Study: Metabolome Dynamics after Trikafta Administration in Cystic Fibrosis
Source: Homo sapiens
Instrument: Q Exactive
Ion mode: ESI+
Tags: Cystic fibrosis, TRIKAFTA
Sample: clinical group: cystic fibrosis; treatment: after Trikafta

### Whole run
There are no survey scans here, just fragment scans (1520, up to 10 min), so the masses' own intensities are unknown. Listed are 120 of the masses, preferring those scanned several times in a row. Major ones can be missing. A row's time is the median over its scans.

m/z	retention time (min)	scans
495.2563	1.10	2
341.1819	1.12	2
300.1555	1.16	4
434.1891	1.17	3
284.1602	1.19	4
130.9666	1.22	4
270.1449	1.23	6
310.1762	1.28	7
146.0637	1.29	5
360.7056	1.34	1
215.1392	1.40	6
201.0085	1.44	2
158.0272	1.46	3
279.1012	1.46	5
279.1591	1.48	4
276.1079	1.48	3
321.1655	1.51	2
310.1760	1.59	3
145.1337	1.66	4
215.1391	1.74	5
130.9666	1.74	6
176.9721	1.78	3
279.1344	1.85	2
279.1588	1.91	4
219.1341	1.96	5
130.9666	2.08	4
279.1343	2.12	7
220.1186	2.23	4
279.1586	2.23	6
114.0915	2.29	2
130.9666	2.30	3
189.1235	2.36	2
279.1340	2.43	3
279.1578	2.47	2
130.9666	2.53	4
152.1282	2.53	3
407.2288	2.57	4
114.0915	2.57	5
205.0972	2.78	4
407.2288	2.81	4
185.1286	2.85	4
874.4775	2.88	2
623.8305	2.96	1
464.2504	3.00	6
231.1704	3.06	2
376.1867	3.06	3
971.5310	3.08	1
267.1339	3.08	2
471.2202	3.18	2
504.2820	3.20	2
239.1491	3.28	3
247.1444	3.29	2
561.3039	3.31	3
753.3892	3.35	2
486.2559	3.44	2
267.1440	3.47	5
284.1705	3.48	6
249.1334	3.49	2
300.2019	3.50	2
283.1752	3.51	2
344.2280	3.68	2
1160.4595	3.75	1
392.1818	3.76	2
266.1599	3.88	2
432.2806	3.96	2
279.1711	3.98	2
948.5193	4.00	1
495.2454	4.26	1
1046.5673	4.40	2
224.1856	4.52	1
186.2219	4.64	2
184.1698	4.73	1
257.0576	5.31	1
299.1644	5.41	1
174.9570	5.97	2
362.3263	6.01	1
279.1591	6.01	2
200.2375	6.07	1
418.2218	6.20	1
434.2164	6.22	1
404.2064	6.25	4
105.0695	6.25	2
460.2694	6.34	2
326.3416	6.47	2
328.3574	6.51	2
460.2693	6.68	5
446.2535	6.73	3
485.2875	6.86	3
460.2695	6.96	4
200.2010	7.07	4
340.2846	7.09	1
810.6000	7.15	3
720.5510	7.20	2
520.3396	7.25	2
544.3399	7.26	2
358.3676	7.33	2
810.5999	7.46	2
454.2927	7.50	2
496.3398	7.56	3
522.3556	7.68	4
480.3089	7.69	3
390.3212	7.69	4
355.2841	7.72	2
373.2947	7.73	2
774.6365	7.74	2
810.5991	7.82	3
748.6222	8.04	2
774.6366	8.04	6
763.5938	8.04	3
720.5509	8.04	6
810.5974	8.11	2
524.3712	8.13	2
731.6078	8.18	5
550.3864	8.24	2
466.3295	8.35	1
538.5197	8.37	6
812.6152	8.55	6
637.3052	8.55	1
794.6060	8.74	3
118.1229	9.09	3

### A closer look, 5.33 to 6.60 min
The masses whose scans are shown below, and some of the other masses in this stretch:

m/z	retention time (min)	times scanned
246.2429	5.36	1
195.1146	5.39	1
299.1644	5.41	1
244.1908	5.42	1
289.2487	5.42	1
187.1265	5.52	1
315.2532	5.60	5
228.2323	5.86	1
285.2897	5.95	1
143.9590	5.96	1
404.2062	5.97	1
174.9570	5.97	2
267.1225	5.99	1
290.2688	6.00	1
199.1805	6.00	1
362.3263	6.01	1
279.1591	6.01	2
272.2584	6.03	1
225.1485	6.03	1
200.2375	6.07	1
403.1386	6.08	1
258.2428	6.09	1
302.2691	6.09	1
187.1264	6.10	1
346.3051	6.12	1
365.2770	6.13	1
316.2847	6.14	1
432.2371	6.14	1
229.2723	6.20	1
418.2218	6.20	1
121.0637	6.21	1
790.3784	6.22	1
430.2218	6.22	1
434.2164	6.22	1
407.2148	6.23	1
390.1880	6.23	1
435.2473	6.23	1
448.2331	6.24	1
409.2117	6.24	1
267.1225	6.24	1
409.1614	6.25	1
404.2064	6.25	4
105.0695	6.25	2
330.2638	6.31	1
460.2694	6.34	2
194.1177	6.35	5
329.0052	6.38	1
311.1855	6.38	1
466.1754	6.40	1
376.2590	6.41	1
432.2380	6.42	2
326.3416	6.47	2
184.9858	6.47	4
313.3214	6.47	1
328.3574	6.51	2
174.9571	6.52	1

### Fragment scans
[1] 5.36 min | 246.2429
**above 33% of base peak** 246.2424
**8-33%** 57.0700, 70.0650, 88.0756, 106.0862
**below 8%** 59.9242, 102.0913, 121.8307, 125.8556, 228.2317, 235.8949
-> Ion formula C14H32NO2+; adduct and structure open.

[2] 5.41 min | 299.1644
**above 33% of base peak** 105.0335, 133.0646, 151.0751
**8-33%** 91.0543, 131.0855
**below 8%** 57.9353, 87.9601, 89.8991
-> Ion formula C19H23O3+; adduct and structure open.

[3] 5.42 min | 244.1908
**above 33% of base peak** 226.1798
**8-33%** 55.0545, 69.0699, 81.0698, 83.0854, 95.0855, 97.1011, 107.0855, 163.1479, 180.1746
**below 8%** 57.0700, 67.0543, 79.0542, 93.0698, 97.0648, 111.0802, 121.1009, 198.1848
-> Ion formula C13H26NO3+; adduct and structure open. Class: Fatty Acyls.

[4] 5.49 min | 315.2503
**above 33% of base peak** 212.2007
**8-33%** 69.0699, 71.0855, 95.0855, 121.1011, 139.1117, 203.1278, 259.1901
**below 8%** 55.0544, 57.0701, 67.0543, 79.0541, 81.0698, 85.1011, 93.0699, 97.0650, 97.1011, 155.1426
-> Small ions: 95.0855 C7H11+, 81.0698 C6H9+, 71.0855 C5H11+, 69.0699 C5H9+, 57.0701 C4H9+.

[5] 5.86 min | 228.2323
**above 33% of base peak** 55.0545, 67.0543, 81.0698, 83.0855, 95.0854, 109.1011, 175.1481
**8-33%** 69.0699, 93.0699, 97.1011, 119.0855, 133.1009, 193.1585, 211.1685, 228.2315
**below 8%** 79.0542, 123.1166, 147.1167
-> Ion formula C14H30NO+; adduct and structure open.

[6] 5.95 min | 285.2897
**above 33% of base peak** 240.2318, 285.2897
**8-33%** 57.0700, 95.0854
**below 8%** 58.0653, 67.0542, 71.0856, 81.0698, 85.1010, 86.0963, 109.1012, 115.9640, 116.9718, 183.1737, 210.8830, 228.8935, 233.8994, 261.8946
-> C17H36N2O, [M+H]+: N-[3-(Dimethylamino)propyl]dodecanamide or an isomer (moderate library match). CCCCCCCCCCCC(=O)NCCCN(C)C Chain, branch and double-bond positions are not determined.

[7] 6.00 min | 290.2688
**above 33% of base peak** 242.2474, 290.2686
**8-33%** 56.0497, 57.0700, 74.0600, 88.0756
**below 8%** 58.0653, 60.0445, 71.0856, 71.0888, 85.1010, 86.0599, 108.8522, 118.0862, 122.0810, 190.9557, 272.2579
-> Ion formula C16H36NO3+; adduct and structure open. Class: Organonitrogen compounds.

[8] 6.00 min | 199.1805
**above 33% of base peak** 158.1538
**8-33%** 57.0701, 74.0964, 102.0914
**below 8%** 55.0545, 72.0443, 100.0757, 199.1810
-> Ion formula C11H23N2O+; adduct and structure open. Class: Organic carbonic acids and derivatives.

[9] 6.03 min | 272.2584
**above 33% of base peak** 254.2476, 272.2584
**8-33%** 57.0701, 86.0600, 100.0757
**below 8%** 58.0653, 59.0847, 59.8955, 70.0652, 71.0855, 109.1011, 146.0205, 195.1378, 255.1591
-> C16H34NO2+; most likely C16H33NO2 as [M+H]+. No structure assigned.
Candidates for C16H33NO2 [M+H]+, with the chance of each: CCCCCCCCCCCCN1CCOC(O)C1 (in silico) (0.11); something else (0.89)

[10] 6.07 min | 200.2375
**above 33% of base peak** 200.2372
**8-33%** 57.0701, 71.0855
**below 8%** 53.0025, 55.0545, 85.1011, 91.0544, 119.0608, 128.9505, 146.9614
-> Ion formula C13H30N+; adduct and structure open. Class: Organonitrogen compounds.

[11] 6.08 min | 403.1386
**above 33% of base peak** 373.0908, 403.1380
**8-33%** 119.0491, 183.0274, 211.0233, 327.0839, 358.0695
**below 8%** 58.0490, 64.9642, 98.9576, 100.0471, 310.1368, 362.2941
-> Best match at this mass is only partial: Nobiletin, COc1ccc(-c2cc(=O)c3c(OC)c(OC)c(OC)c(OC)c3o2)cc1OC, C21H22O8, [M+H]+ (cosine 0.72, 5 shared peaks).

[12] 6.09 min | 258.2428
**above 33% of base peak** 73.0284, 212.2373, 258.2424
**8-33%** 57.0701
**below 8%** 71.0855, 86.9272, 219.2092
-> C15H32NO2+; most likely C15H31NO2 as [M+H]+. No structure assigned. Class: Carboxylic acids and derivatives.

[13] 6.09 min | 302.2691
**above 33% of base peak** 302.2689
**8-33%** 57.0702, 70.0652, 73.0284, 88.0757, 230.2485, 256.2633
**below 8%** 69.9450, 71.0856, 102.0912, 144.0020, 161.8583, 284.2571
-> C17H36NO3+; most likely C17H35NO3 as [M+H]+. No structure assigned.

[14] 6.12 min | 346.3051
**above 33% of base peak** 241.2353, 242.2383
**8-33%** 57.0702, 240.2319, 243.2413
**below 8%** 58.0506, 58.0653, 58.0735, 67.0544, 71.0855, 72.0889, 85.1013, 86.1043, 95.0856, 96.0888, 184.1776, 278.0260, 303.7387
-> Small ions: 71.0855 C5H11+, 58.0653 C3H8N+, 57.0702 C4H9+.

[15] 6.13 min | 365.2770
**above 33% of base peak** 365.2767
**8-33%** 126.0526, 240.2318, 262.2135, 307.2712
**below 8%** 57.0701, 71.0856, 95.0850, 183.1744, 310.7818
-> [M+Na]+ of C19H38N2O3: Lauramidopropyl betaine, CCCCCCCCCCCC(=O)NCCC[N+](C)(C)CC(=O)[O-], or an isomer much like it. Class: Carboxylic acids and derivatives.

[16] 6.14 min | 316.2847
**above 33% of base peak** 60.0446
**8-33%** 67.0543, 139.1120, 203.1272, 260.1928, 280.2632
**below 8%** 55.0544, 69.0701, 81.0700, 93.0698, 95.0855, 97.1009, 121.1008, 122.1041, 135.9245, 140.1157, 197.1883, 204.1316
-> Ion formula C18H38NO3+; adduct and structure open.
Candidates for C18H37NO3 [M+H]+, with the chance of each: Prosopine, CC(O)CCCCCCCCCCC1CCC(O)C(CO)N1 (0.11); something else (0.89)

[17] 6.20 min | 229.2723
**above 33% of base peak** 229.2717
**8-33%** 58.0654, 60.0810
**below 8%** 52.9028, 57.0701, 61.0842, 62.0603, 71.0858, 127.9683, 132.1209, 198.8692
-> Not annotated.

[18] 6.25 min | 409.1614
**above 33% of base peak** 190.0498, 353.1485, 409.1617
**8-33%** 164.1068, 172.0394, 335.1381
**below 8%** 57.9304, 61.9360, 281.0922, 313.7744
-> Ion formula C22H26NaO6+; adduct and structure open. Another ion of the same compound would help confirm this. Some main peaks are unassigned, so the spectrum may be mixed.

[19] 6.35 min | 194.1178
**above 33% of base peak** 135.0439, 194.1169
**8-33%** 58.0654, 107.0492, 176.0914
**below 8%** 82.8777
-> Precursor loses C3H9N to 135.0439. Tentatively (4-carboxyphenyl)methyl-trimethylazanium, C[N+](C)(C)Cc1ccc(C(=O)O)cc1 (C11H16NO2, [M]+).
Candidates for C11H16NO2 [M]+, with the chance of each: (4-carboxyphenyl)methyl-trimethylazanium, C[N+](C)(C)Cc1ccc(C(=O)O)cc1 (0.57); (3-carboxyphenyl)methyl-trimethylazanium, C[N+](C)(C)Cc1cccc(C(=O)O)c1 (0.06); something else (0.37)

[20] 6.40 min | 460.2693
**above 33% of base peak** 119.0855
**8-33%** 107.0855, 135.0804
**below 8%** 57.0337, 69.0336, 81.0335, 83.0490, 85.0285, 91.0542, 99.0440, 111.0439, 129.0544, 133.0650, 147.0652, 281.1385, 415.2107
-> Best ion formula, uncertain: C26H38NO6+. This scan alone may not settle the call.

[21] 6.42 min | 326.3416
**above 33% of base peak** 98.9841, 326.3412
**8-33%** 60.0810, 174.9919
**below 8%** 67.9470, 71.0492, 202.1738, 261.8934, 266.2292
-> Small ions: 71.0492 C4H7O+, 60.0810 C3H10N+.

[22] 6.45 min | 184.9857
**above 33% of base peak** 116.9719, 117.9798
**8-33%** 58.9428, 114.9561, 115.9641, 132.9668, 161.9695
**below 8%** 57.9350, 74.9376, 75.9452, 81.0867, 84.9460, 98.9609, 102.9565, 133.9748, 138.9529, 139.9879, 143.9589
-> Likely inorganic or metal-containing ion.

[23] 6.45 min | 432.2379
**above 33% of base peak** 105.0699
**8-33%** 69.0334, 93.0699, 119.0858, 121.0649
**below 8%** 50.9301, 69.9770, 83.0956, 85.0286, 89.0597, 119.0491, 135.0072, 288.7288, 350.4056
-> Best ion formula, uncertain: C24H34NO6+.

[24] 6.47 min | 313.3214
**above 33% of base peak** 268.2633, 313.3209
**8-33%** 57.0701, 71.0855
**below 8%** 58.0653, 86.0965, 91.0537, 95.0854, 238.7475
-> Precursor loses C2H7N to 268.2633. C19H41N2O+; most likely C19H40N2O as [M+H]+. No structure assigned.
Candidates for C19H40N2O [M+H]+, with the chance of each: N-[3-(dimethylamino)propyl]tetradecanamide, CCCCCCCCCCCCCC(=O)NCCCN(C)C (0.13); something else (0.87)

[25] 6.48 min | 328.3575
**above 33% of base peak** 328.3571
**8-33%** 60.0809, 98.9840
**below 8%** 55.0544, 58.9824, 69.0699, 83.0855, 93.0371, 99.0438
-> C21H46NO+; most likely C21H46NO as [M]+. No structure assigned.

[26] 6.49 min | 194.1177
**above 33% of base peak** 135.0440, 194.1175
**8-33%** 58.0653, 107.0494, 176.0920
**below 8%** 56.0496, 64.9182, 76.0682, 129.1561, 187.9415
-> Precursor loses C3H9N to 135.0440. Tentatively (4-carboxyphenyl)methyl-trimethylazanium, C[N+](C)(C)Cc1ccc(C(=O)O)cc1 (C11H16NO2, [M]+).
Candidates for C11H16NO2 [M]+, with the chance of each: (4-carboxyphenyl)methyl-trimethylazanium, C[N+](C)(C)Cc1ccc(C(=O)O)cc1 (0.56); (3-carboxyphenyl)methyl-trimethylazanium, C[N+](C)(C)Cc1cccc(C(=O)O)c1 (0.06); something else (0.38)

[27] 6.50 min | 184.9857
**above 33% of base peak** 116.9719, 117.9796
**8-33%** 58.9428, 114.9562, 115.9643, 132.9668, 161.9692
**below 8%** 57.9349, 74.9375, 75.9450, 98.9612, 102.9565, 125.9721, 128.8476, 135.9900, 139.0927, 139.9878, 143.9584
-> Likely inorganic or metal-containing ion.

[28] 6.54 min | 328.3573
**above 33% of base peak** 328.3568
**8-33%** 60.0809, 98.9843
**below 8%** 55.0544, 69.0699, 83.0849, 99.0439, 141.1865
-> C21H46NO+; most likely C21H46NO as [M]+. No structure assigned.

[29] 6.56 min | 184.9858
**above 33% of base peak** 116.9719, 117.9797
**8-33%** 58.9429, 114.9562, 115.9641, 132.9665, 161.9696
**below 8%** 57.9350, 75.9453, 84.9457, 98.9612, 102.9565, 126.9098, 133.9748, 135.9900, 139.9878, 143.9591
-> Likely inorganic or metal-containing ion.

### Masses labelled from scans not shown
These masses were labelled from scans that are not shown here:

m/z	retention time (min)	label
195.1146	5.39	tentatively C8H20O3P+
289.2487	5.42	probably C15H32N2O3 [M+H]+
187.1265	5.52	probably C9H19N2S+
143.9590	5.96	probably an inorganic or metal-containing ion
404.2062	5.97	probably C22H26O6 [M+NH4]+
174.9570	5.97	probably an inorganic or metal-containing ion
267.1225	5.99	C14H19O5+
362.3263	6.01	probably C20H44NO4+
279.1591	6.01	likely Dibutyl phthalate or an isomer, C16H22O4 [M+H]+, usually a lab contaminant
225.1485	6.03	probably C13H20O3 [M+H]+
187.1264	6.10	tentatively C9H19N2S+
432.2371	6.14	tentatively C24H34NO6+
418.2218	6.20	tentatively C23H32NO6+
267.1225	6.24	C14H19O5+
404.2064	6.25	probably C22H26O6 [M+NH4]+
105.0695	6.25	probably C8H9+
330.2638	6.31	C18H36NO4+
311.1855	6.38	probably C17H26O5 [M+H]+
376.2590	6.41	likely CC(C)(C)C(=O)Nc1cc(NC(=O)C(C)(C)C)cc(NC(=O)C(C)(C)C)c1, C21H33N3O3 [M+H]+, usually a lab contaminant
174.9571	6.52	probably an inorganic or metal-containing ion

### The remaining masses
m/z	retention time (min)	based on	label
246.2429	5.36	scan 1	C14H32NO2+
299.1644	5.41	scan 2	C19H23O3+
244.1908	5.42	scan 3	C13H26NO3+
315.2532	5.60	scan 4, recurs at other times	unlabelled (perhaps background, or a peak's tail)
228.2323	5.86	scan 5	C14H30NO+
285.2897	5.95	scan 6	tentatively N-[3-(Dimethylamino)propyl]dodecanamide or an isomer, C17H36N2O [M+H]+, usually a lab contaminant
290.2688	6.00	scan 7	C16H36NO3+
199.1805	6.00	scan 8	C11H23N2O+
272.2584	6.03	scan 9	probably C16H33NO2 [M+H]+
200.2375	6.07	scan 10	C13H30N+
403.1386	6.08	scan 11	unlabelled
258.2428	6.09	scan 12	probably C15H31NO2 [M+H]+
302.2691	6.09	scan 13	probably C17H35NO3 [M+H]+
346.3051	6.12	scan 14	unlabelled
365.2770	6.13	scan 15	Lauramidopropyl betaine or an isomer, C19H38N2O3 [M+Na]+, usually a lab contaminant
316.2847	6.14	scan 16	C18H38NO3+
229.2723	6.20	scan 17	unlabelled
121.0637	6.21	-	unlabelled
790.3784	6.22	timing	probably [2M+NH4]+ of the molecule that gives 404.2064 (C22H26O6)
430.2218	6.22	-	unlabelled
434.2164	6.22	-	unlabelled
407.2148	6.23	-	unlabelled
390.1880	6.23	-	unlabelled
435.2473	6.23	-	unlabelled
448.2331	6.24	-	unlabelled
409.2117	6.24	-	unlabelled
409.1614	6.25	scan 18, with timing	probably [M+Na]+ of the molecule that gives 404.2064 (C22H26O6)
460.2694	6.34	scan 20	tentatively C26H38NO6+
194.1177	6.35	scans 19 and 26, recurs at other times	tentatively (4-carboxyphenyl)methyl-trimethylazanium, C11H16NO2 [M]+, usually a lab contaminant (perhaps background, or a peak's tail)
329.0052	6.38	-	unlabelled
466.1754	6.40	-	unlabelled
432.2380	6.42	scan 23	tentatively C24H34NO6+
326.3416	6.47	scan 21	unlabelled
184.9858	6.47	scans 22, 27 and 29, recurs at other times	probably an inorganic or metal-containing ion (perhaps background, or a peak's tail)
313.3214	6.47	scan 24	probably C19H40N2O [M+H]+
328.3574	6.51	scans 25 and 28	probably C21H46NO [M]+

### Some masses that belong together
- At 6.25 min, 3 masses probably come from one molecule, C22H26O6: 404.2064 [M+NH4]+, 409.1614 [M+Na]+ and 790.3784 [2M+NH4]+.